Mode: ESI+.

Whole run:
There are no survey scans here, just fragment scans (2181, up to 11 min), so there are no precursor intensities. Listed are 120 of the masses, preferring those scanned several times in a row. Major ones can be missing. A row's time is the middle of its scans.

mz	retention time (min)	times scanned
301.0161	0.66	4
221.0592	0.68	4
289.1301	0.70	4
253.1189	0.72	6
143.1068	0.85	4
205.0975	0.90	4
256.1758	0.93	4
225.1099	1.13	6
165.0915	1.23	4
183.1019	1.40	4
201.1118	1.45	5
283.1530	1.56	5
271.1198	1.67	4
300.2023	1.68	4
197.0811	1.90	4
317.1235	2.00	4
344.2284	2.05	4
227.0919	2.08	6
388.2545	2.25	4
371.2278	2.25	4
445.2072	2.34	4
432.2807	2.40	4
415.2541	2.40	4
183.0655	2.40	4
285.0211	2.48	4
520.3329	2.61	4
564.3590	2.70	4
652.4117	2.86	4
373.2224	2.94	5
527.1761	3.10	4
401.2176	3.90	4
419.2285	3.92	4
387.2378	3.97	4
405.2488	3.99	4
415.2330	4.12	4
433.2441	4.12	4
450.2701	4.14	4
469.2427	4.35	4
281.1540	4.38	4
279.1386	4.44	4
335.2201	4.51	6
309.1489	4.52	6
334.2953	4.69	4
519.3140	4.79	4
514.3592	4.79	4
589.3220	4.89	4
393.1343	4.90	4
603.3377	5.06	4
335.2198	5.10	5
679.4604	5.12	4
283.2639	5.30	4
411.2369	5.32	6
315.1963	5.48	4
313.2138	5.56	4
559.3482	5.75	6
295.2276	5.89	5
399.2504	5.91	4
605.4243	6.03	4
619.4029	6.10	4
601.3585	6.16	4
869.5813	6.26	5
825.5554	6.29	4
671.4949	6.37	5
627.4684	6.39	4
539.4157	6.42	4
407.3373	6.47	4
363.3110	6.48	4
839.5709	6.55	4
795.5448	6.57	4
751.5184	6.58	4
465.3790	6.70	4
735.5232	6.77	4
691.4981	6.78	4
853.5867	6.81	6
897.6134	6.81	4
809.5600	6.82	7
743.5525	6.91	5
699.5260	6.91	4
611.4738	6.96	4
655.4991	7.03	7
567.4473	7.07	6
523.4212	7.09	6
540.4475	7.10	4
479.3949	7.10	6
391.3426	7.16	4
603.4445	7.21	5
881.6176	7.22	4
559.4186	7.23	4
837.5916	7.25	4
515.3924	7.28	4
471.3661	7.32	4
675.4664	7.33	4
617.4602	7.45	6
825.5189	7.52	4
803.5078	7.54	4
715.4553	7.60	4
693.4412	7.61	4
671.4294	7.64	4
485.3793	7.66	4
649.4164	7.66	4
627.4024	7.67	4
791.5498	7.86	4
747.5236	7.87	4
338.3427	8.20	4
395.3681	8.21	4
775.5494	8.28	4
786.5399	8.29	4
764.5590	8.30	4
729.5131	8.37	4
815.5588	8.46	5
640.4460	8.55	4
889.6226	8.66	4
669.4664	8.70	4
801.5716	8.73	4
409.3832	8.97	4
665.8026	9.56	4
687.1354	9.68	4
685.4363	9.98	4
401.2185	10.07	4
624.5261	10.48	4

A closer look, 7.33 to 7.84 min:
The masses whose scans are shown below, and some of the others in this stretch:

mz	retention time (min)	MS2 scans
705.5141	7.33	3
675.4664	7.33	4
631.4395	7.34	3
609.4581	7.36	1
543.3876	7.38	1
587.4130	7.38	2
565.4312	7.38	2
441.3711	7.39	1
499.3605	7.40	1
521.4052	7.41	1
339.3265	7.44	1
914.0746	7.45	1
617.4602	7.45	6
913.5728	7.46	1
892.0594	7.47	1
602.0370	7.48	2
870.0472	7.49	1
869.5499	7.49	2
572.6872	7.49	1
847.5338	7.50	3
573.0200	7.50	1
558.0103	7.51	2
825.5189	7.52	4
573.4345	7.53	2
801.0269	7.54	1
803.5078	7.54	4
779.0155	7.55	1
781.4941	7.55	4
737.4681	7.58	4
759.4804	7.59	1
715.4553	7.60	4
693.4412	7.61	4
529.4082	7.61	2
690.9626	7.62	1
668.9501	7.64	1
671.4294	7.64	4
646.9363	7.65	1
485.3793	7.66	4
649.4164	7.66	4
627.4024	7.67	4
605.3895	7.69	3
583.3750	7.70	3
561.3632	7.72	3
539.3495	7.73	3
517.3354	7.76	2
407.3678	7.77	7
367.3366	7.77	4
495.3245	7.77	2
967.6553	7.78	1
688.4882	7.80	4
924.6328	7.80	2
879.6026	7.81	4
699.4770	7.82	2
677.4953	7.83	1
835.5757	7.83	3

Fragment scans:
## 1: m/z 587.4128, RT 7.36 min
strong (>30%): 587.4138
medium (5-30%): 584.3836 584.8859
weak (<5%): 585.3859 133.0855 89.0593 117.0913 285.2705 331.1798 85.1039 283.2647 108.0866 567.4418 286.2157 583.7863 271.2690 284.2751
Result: Best ion formula, uncertain: C30H60NaO9+.

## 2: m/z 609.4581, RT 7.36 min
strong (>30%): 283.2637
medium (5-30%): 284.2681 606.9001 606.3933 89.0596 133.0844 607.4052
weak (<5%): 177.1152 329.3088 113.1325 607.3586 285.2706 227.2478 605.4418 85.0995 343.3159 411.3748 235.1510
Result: Best ion formula, uncertain: C32H65O10+. A better scan would help confirm this. Estimated probability 0.81.
Ranked candidates for C32H64O10 [M+H]+: CCCCCCCCCCCCCCCC(=O)OCCOCCOCCOCCOCCOCCOCCOCCO: 15%; something else: 85%
Peak assignments: 89.0596: C4H9O2+; 283.2637: C18H35O2+

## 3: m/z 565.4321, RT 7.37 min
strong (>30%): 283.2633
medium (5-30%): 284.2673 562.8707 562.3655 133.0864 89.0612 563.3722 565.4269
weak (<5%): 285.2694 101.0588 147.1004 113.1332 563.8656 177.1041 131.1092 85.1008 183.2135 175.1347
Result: Best ion formula, uncertain: C30H61O9+. A better scan would help confirm this. Estimated probability 0.76.
Peak assignments: 101.0588: C5H9O2+; 133.0864: C6H13O3+; 283.2633: C18H35O2+; 565.4269: precursor

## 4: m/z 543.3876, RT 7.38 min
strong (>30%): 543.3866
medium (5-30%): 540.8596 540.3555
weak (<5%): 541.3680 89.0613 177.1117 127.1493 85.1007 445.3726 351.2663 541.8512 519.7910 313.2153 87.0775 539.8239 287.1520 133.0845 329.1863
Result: The ion is C28H56NaO8+. Another ion of the same compound would help confirm this.

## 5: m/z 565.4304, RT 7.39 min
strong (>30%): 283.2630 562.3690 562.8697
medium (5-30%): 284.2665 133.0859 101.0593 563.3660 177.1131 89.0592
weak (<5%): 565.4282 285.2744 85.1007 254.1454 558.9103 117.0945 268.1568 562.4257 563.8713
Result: Tentatively CCCCCCCCCCCCCCCC(=O)OCCOCCOCCOCCOCCOCCOCCO or a related isomer (C30H60O9, [M+H]+). Estimated probability 0.52.
Peak assignments: 85.1007: C6H13+; 89.0592: C4H9O2+; 101.0593: C5H9O2+; 133.0859: C6H13O3+; 283.2630: C18H35O2+; 565.4282: precursor

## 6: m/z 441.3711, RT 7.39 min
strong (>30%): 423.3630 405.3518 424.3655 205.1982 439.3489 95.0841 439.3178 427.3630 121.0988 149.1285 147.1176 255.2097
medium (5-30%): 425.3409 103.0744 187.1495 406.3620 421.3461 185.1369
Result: The ion is C30H49O2+. A better scan would help confirm this.

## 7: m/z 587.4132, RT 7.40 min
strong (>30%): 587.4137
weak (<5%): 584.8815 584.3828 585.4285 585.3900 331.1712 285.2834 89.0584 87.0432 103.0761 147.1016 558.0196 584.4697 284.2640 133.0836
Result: Elutes with scan 5, and the two masses fit one molecule, C30H60O9, as [M+H]+ there and [M+Na]+ here. That would make the ion C30H60NaO9+.

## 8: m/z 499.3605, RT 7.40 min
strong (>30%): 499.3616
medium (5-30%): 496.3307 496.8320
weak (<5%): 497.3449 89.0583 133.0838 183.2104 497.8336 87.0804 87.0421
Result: The ion is C26H52NaO7+. Another ion of the same compound would help confirm this.

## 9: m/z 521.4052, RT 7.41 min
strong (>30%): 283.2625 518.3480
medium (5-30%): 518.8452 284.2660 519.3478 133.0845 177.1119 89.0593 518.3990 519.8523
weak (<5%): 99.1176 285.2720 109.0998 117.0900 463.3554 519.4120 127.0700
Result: The ion is C28H57O8+. A better scan would help confirm this.

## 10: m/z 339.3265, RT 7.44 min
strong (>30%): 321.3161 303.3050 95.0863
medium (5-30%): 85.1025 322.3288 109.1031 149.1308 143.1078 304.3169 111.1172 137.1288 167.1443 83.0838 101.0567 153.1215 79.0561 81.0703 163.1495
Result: The ion is C22H43O2+.

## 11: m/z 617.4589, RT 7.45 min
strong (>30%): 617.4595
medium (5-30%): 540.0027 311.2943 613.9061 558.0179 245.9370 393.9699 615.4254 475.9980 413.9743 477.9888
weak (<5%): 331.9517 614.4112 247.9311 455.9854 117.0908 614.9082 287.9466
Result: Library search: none. No confident formula. Small ions: 117.0908 C6H13O2+.

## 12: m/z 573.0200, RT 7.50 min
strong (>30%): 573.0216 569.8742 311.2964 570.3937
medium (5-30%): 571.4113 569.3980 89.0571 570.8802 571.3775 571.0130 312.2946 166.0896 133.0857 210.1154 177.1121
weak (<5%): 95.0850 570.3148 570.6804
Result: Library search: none. No confident formula. Small ions: 133.0857 C6H13O3+, 95.0850 C7H11+. Possible markers: 133.0857 (polyethylene glycol unit).

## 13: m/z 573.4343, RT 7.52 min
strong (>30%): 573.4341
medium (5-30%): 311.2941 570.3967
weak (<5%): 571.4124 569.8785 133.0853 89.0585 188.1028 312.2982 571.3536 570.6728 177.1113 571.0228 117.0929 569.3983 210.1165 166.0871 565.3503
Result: Best ion formula, uncertain: C32H61O8+. A better scan would help confirm this.

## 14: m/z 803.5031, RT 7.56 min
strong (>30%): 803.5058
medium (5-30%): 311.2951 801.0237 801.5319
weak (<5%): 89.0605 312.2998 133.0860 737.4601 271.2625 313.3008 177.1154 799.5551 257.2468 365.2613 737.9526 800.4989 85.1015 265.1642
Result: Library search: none. No confident formula. Small ions: 133.0860 C6H13O3+, 85.1015 C6H13+.

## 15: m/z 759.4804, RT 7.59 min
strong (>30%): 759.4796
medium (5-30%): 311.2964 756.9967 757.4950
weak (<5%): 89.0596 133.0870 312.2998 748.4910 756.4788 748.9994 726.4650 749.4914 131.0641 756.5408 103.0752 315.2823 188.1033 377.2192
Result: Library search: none. No confident formula. Small ions: 103.0752 C5H11O2+, 89.0596 C4H9O2+. Possible markers: 89.0596 (polyethylene glycol unit).

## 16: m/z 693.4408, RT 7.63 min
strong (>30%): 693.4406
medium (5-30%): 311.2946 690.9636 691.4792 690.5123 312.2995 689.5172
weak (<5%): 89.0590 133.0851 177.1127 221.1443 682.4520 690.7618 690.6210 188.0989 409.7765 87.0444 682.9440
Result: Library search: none. No confident formula. Small ions: 89.0590 C4H9O2+, 87.0444 C4H7O2+. Possible markers: 89.0590 (polyethylene glycol unit).

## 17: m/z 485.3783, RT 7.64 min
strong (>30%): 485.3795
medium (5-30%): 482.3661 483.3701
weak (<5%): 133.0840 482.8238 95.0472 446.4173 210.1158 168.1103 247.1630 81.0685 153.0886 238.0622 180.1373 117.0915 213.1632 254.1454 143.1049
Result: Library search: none. No confident formula. Small ions: 117.0915 C6H13O2+.

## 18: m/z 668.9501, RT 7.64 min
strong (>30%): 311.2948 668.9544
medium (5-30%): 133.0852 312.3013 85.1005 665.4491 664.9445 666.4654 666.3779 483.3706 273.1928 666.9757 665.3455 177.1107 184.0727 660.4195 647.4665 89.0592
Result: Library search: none. No confident formula. Small ions: 89.0592 C4H9O2+, 85.1005 C6H13+.

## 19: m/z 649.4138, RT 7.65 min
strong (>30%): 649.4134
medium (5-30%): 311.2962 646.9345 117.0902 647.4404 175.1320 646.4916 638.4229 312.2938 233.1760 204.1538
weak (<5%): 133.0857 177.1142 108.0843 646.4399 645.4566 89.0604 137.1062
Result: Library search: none. No confident formula. Small ions: 133.0857 C6H13O3+. Possible markers: 133.0857 (polyethylene glycol unit).

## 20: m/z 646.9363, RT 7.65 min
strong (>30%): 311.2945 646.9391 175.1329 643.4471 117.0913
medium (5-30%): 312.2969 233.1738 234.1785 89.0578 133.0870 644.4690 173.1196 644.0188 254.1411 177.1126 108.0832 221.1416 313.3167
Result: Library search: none. No confident formula. Small ions: 117.0913 C6H13O2+.

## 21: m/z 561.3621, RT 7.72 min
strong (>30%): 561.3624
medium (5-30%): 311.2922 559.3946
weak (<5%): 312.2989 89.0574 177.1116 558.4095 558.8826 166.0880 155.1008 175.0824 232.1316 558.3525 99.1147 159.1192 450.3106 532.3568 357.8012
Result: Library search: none. No confident formula.

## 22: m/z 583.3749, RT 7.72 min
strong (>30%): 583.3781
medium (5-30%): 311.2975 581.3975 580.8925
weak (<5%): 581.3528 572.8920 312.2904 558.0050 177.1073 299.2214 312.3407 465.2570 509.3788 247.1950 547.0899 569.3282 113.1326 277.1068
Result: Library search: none. No confident formula. Small ions: 113.1326 C8H17+.

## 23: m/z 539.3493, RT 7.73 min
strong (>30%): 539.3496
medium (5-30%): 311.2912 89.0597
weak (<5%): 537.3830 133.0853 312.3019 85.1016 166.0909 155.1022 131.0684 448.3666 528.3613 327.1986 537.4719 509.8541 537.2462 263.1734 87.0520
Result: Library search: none. No confident formula. Small ions: 89.0597 C4H9O2+, 85.1016 C6H13+. Possible markers: 89.0597 (polyethylene glycol unit).

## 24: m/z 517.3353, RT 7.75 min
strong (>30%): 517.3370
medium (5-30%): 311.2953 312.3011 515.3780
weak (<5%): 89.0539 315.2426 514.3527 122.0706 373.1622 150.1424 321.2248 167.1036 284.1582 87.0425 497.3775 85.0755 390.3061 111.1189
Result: Best ion formula, uncertain: C27H49O9+. A better scan would help confirm this. Estimated probability 0.71.
Peak assignments: 311.2953: C20H39O2+; 517.3370: precursor

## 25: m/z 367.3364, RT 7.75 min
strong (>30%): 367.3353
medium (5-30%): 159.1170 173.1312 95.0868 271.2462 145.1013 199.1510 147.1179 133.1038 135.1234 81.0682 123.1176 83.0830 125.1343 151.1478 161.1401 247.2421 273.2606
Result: The ion is C27H43+.

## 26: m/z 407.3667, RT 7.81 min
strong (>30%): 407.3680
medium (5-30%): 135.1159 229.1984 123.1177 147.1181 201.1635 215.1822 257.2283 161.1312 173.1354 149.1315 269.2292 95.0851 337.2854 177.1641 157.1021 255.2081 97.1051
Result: Best ion formula, uncertain: C30H47+. A better scan would help confirm this.

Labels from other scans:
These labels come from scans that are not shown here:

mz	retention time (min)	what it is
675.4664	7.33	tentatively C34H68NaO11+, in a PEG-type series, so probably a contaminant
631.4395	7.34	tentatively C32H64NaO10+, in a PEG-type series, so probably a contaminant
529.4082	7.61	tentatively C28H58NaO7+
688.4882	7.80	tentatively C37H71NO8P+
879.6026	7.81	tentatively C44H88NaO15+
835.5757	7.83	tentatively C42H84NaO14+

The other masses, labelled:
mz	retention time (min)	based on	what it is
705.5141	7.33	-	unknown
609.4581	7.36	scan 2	tentatively C32H65O10+
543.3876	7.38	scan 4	probably C28H56NaO8+, in a PEG-type series, so probably a contaminant
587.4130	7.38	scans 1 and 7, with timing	probably [M+Na]+ of the molecule that gives 565.4312 (tentatively CCCCCCCCCCCCCCCC(=O)OCCOCCOCCOCCOCCOCCOCCO or an isomer), usually a lab contaminant
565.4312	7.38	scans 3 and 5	tentatively CCCCCCCCCCCCCCCC(=O)OCCOCCOCCOCCOCCOCCOCCO or an isomer, C30H60O9 [M+H]+, usually a lab contaminant
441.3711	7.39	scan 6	probably C30H49O2+
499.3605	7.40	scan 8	probably C26H52NaO7+, in a PEG-type series, so probably a contaminant
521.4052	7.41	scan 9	probably C28H57O8+
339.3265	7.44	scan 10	probably C22H43O2+
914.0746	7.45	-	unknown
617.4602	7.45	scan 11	unknown
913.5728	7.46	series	probably an ethoxylated polymer, in a series 44.026 Da apart in neutral mass
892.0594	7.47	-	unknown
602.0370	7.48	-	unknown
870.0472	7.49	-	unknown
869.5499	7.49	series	probably an ethoxylated polymer, in a series 44.026 Da apart in neutral mass
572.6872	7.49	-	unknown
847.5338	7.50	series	probably an ethoxylated polymer, in a series 44.026 Da apart in neutral mass
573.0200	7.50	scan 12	unknown
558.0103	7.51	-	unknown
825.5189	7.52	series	probably an ethoxylated polymer, in a series 44.026 Da apart in neutral mass
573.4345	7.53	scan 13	tentatively C32H61O8+
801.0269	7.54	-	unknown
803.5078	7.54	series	probably an ethoxylated polymer, in a series 44.026 Da apart in neutral mass
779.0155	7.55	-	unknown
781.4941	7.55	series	probably an ethoxylated polymer, in a series 44.026 Da apart in neutral mass
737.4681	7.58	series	probably an ethoxylated polymer, in a series 44.026 Da apart in neutral mass
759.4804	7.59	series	probably an ethoxylated polymer, in a series 44.026 Da apart in neutral mass
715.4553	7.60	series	probably an ethoxylated polymer, in a series 44.026 Da apart in neutral mass
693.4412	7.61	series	probably an ethoxylated polymer, in a series 44.026 Da apart in neutral mass
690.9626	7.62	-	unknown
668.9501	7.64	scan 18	unknown
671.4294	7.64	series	probably an ethoxylated polymer, in a series 44.026 Da apart in neutral mass
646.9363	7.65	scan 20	unknown
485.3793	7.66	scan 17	unknown
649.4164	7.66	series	probably an ethoxylated polymer, in a series 44.026 Da apart in neutral mass
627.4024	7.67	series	probably an ethoxylated polymer, in a series 44.026 Da apart in neutral mass
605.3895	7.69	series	probably an ethoxylated polymer, in a series 44.026 Da apart in neutral mass
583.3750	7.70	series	probably an ethoxylated polymer, in a series 44.026 Da apart in neutral mass
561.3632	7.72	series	probably an ethoxylated polymer, in a series 44.026 Da apart in neutral mass
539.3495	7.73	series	probably an ethoxylated polymer, in a series 44.026 Da apart in neutral mass
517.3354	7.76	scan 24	tentatively C27H49O9+, in a PEG-type series, so probably a contaminant
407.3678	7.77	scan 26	tentatively C30H47+
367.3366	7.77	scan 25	probably C27H43+
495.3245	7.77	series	probably an ethoxylated polymer, in a series 44.026 Da apart in neutral mass
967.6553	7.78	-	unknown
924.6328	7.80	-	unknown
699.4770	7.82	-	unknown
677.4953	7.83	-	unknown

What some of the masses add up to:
- At 7.38 min, 2 masses probably come from one molecule, tentatively CCCCCCCCCCCCCCCC(=O)OCCOCCOCCOCCOCCOCCOCCO or an isomer (C30H60O9), usually a lab contaminant: 565.4312 [M+H]+ and 587.4130 [M+Na]+.